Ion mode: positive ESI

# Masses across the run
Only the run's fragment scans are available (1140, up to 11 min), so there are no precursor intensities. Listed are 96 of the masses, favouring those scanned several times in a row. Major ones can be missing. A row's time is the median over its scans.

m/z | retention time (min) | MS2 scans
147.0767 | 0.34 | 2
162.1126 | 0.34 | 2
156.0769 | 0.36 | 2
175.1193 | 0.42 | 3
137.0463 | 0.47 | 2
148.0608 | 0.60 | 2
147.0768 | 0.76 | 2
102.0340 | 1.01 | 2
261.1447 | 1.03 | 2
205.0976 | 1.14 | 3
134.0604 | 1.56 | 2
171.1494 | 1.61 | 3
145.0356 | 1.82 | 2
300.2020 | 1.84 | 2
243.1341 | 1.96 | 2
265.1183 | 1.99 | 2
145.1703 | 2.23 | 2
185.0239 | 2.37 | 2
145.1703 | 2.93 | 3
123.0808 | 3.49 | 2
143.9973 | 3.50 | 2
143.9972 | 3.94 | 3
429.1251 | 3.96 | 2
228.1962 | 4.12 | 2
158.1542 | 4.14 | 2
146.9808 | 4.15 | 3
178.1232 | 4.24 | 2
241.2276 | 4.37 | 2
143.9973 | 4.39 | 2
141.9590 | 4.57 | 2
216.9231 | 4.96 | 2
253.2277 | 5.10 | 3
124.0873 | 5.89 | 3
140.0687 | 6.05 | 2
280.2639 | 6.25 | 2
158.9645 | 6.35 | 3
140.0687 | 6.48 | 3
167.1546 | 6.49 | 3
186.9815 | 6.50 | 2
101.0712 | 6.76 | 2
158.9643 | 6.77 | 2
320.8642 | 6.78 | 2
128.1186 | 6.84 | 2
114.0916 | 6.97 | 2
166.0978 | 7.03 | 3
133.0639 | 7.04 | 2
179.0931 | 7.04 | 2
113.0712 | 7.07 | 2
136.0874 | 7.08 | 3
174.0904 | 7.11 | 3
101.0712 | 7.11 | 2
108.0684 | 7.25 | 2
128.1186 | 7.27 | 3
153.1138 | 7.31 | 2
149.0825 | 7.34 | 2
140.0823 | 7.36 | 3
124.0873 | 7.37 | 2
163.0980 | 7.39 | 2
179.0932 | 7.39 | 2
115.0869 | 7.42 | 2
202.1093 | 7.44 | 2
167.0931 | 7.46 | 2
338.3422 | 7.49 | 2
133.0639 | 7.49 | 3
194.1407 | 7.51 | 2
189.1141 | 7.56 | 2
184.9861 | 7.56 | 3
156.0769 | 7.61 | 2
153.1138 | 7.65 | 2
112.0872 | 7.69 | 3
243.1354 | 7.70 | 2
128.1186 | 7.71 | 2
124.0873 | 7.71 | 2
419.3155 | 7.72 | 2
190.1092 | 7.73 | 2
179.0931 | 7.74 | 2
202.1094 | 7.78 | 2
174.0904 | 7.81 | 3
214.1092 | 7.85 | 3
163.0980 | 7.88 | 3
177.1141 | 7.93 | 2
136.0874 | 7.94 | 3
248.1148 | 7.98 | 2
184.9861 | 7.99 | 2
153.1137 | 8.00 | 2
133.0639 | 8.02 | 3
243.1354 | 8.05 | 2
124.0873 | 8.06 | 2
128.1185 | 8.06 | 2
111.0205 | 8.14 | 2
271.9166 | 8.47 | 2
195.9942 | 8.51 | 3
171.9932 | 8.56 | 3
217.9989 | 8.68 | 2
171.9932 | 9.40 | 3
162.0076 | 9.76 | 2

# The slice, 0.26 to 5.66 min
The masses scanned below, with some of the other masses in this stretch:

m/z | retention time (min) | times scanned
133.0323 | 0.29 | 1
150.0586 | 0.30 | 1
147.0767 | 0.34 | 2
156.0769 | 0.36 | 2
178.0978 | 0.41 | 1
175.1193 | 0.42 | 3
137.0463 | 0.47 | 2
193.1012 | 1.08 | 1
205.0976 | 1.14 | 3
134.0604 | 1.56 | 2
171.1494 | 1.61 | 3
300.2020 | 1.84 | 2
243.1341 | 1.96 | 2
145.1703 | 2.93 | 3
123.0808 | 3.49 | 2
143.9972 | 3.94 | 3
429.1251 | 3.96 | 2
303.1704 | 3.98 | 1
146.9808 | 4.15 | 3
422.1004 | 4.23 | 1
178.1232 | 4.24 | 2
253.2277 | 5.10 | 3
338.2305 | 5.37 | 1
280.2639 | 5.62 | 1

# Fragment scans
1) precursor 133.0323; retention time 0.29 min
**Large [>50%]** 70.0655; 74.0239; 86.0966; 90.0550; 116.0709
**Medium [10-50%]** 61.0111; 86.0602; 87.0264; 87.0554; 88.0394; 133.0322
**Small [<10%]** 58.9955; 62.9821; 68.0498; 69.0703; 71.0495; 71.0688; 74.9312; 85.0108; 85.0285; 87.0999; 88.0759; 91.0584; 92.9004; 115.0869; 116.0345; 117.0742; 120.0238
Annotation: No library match. No formula scored well. Neutral losses: CH2O2 to 87.0264. Fragments with one fitting formula: 87.0554 C3H7N2O+, 71.0495 C4H7O+, 69.0703 C5H9+.

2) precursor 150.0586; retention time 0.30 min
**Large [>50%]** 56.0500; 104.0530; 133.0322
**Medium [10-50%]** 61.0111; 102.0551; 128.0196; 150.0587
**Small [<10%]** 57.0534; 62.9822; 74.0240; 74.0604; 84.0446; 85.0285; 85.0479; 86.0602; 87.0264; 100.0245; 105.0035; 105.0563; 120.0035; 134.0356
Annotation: Level 2: Methionine | C5H11NO2S | [M+H]+ | C(=O)(O)C(N)CCSC A positional isomer or stereoisomer could give the same spectrum.
Peak formulas, by exact mass:
  56.0500 C3H6N+ loss of C2H6O2S
  61.0111 C2H5S+ loss of C3H7NO2
  74.0240 C2H4NO2+ loss of C3H8S
  74.0604 C3H8NO+ loss of C2H4OS
  84.0446 C4H6NO+
  85.0285 C4H5O2+
  87.0264 C4H7S+ loss of CH5NO2
  102.0551 C4H8NO2+ loss of CH4S
  104.0530 C4H10NS+ loss of CH2O2
  133.0322 C5H9O2S+ loss of NH3
  150.0587 C5H12NO2S+ (precursor)

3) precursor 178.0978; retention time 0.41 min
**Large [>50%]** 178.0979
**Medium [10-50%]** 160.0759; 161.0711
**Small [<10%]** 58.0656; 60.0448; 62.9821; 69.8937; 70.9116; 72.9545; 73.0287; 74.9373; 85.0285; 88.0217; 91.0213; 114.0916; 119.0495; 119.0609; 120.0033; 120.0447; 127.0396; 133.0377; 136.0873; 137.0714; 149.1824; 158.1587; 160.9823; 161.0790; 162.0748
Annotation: Likely formula C9H11N3O ([M+H]+, ion C9H12N3O+). (p = 0.88).
Peak formulas, by exact mass:
  58.0656 C3H8N+ loss of C6H4N2O
  60.0448 C2H6NO+ loss of C7H6N2
  119.0495 C8H7O+ loss of CH5N3
  119.0609 C7H7N2+ loss of C2H5NO
  120.0447 C7H6NO+ loss of C2H6N2
  136.0873 C7H10N3+ loss of C2H2O
  137.0714 C7H9N2O+ loss of C2H3N
  161.0711 C9H9N2O+ loss of NH3
  178.0979 C9H12N3O+ (precursor)

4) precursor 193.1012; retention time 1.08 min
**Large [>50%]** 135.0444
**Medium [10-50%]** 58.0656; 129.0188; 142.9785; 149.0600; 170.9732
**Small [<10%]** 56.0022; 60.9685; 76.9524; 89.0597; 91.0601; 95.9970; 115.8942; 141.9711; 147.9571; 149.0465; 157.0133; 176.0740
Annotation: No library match. No formula scored well. Fragments with one fitting formula: 89.0597 C4H9O2+, 58.0656 C3H8N+.

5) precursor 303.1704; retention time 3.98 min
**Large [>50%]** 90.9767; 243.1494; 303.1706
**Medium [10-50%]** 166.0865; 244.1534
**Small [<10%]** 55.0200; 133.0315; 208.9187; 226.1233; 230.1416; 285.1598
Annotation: Likely formula C17H22N2O3 ([M+H]+, ion C17H23N2O3+). (p = 0.87).
Peak formulas, by exact mass:
  166.0865 C9H12NO2+ loss of C8H11NO
  226.1233 C15H16NO+ loss of C2H7NO2
  243.1494 C15H19N2O+ loss of C2H4O2
  285.1598 C17H21N2O2+ loss of H2O
  303.1706 C17H23N2O3+ (precursor)
Chance of each structure for C17H22N2O3 [M+H]+:
  CCC1=C(C)C(=O)NC1=Cc1[nH]c(C)c(CCC(=O)O)c1C: 0.29
  other: 0.71

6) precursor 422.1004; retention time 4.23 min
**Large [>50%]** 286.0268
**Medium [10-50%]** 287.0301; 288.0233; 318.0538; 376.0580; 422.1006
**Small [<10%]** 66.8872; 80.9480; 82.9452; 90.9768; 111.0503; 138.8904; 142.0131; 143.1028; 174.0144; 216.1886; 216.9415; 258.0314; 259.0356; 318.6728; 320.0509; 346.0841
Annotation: [M+H]+ of C20H20ClNO7; best candidate, uncertain: O-Des[2-aminoethyl]-O-carboxymethyl dehydroamlodipine, CCOC(=O)c1c(COCC(=O)O)nc(C)c(C(=O)OC)c1-c1ccccc1Cl. (p = 0.65). Class: Benzene and substituted derivatives.
Peak formulas, by exact mass:
  142.0131 C5H4NO4+
  258.0314 C14H9ClNO2+ loss of C6H12O5
  286.0268 C15H9ClNO3+ loss of C5H12O4
  318.0538 C16H13ClNO4+ loss of C4H8O3
  346.0841 C18H17ClNO4+ loss of C2H4O3
  376.0580 C18H15ClNO6+ loss of C2H6O
  422.1006 C20H21ClNO7+ (precursor)
Chance of each structure for C20H20ClNO7 [M+H]+:
  O-Des[2-aminoethyl]-O-carboxymethyl dehydroamlodipine, CCOC(=O)c1c(COCC(=O)O)nc(C)c(C(=O)OC)c1-c1ccccc1Cl: 0.65
  other: 0.35

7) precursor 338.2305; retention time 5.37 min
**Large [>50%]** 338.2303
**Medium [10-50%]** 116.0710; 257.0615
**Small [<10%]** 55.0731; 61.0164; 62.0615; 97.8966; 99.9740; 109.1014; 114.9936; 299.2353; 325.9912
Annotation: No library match. No formula scored well. Fragments with one fitting formula: 116.0710 C5H10NO2+, 109.1014 C8H13+.

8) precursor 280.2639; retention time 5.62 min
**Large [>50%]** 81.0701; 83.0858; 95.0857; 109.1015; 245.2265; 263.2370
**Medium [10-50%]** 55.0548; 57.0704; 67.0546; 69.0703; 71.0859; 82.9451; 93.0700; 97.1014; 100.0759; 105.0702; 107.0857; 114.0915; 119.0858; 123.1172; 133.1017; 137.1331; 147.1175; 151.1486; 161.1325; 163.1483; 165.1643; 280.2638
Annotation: The ion is C18H34NO+. (p = 1.00).
Peak formulas, by exact mass:
  55.0548 C4H7+
  57.0704 C4H9+
  67.0546 C5H7+
  69.0703 C5H9+
  71.0859 C5H11+
  81.0701 C6H9+ loss of C12H25NO
  83.0858 C6H11+ loss of C12H23NO
  93.0700 C7H9+ loss of C11H25NO
  95.0857 C7H11+ loss of C11H23NO
  97.1014 C7H13+ loss of C11H21NO
  100.0759 C5H10NO+ loss of C13H24
  105.0702 C8H9+
  107.0857 C8H11+ loss of C10H23NO
  109.1015 C8H13+ loss of C10H21NO
  114.0915 C6H12NO+ loss of C12H22
  119.0858 C9H11+
  123.1172 C9H15+ loss of C9H19NO
  133.1017 C10H13+
  137.1331 C10H17+ loss of C8H17NO
  147.1175 C11H15+
  151.1486 C11H19+ loss of C7H15NO
  163.1483 C12H19+ loss of C6H15NO
  165.1643 C12H21+ loss of C6H13NO
  245.2265 C18H29+ loss of H2O + NH3
  263.2370 C18H31O+ loss of NH3
  280.2638 C18H34NO+ (precursor)

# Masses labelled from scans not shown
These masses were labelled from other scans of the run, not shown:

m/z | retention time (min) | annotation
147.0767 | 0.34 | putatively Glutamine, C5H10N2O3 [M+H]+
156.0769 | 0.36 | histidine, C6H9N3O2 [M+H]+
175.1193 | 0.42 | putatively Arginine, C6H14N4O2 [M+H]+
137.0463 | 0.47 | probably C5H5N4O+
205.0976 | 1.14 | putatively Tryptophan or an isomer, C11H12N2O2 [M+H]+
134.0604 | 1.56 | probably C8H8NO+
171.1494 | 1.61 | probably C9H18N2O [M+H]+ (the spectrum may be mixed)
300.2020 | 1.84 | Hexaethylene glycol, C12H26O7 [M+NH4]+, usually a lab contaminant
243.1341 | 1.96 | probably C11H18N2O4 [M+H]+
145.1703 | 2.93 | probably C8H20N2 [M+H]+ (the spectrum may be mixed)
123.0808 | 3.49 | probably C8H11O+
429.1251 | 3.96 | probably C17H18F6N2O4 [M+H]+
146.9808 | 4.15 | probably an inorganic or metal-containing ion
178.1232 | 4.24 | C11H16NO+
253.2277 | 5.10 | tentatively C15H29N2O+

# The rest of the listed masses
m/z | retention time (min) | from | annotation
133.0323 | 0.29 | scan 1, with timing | probably [M+H-NH3]+ of the molecule that gives 150.0586 (putatively Methionine)
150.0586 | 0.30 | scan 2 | putatively Methionine, C5H11NO2S [M+H]+
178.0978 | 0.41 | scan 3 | probably C9H11N3O [M+H]+
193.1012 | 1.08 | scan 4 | not assigned
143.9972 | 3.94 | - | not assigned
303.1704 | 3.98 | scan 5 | probably C17H22N2O3 [M+H]+
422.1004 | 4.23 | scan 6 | tentatively O-Des[2-aminoethyl]-O-carboxymethyl dehydroamlodipine, C20H20ClNO7 [M+H]+
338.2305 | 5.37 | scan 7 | not assigned
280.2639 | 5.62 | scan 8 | C18H34NO+

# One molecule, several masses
- At 0.30 min, 2 masses probably come from one molecule, putatively Methionine (C5H11NO2S): 150.0586 [M+H]+ and 133.0323 [M+H-NH3]+.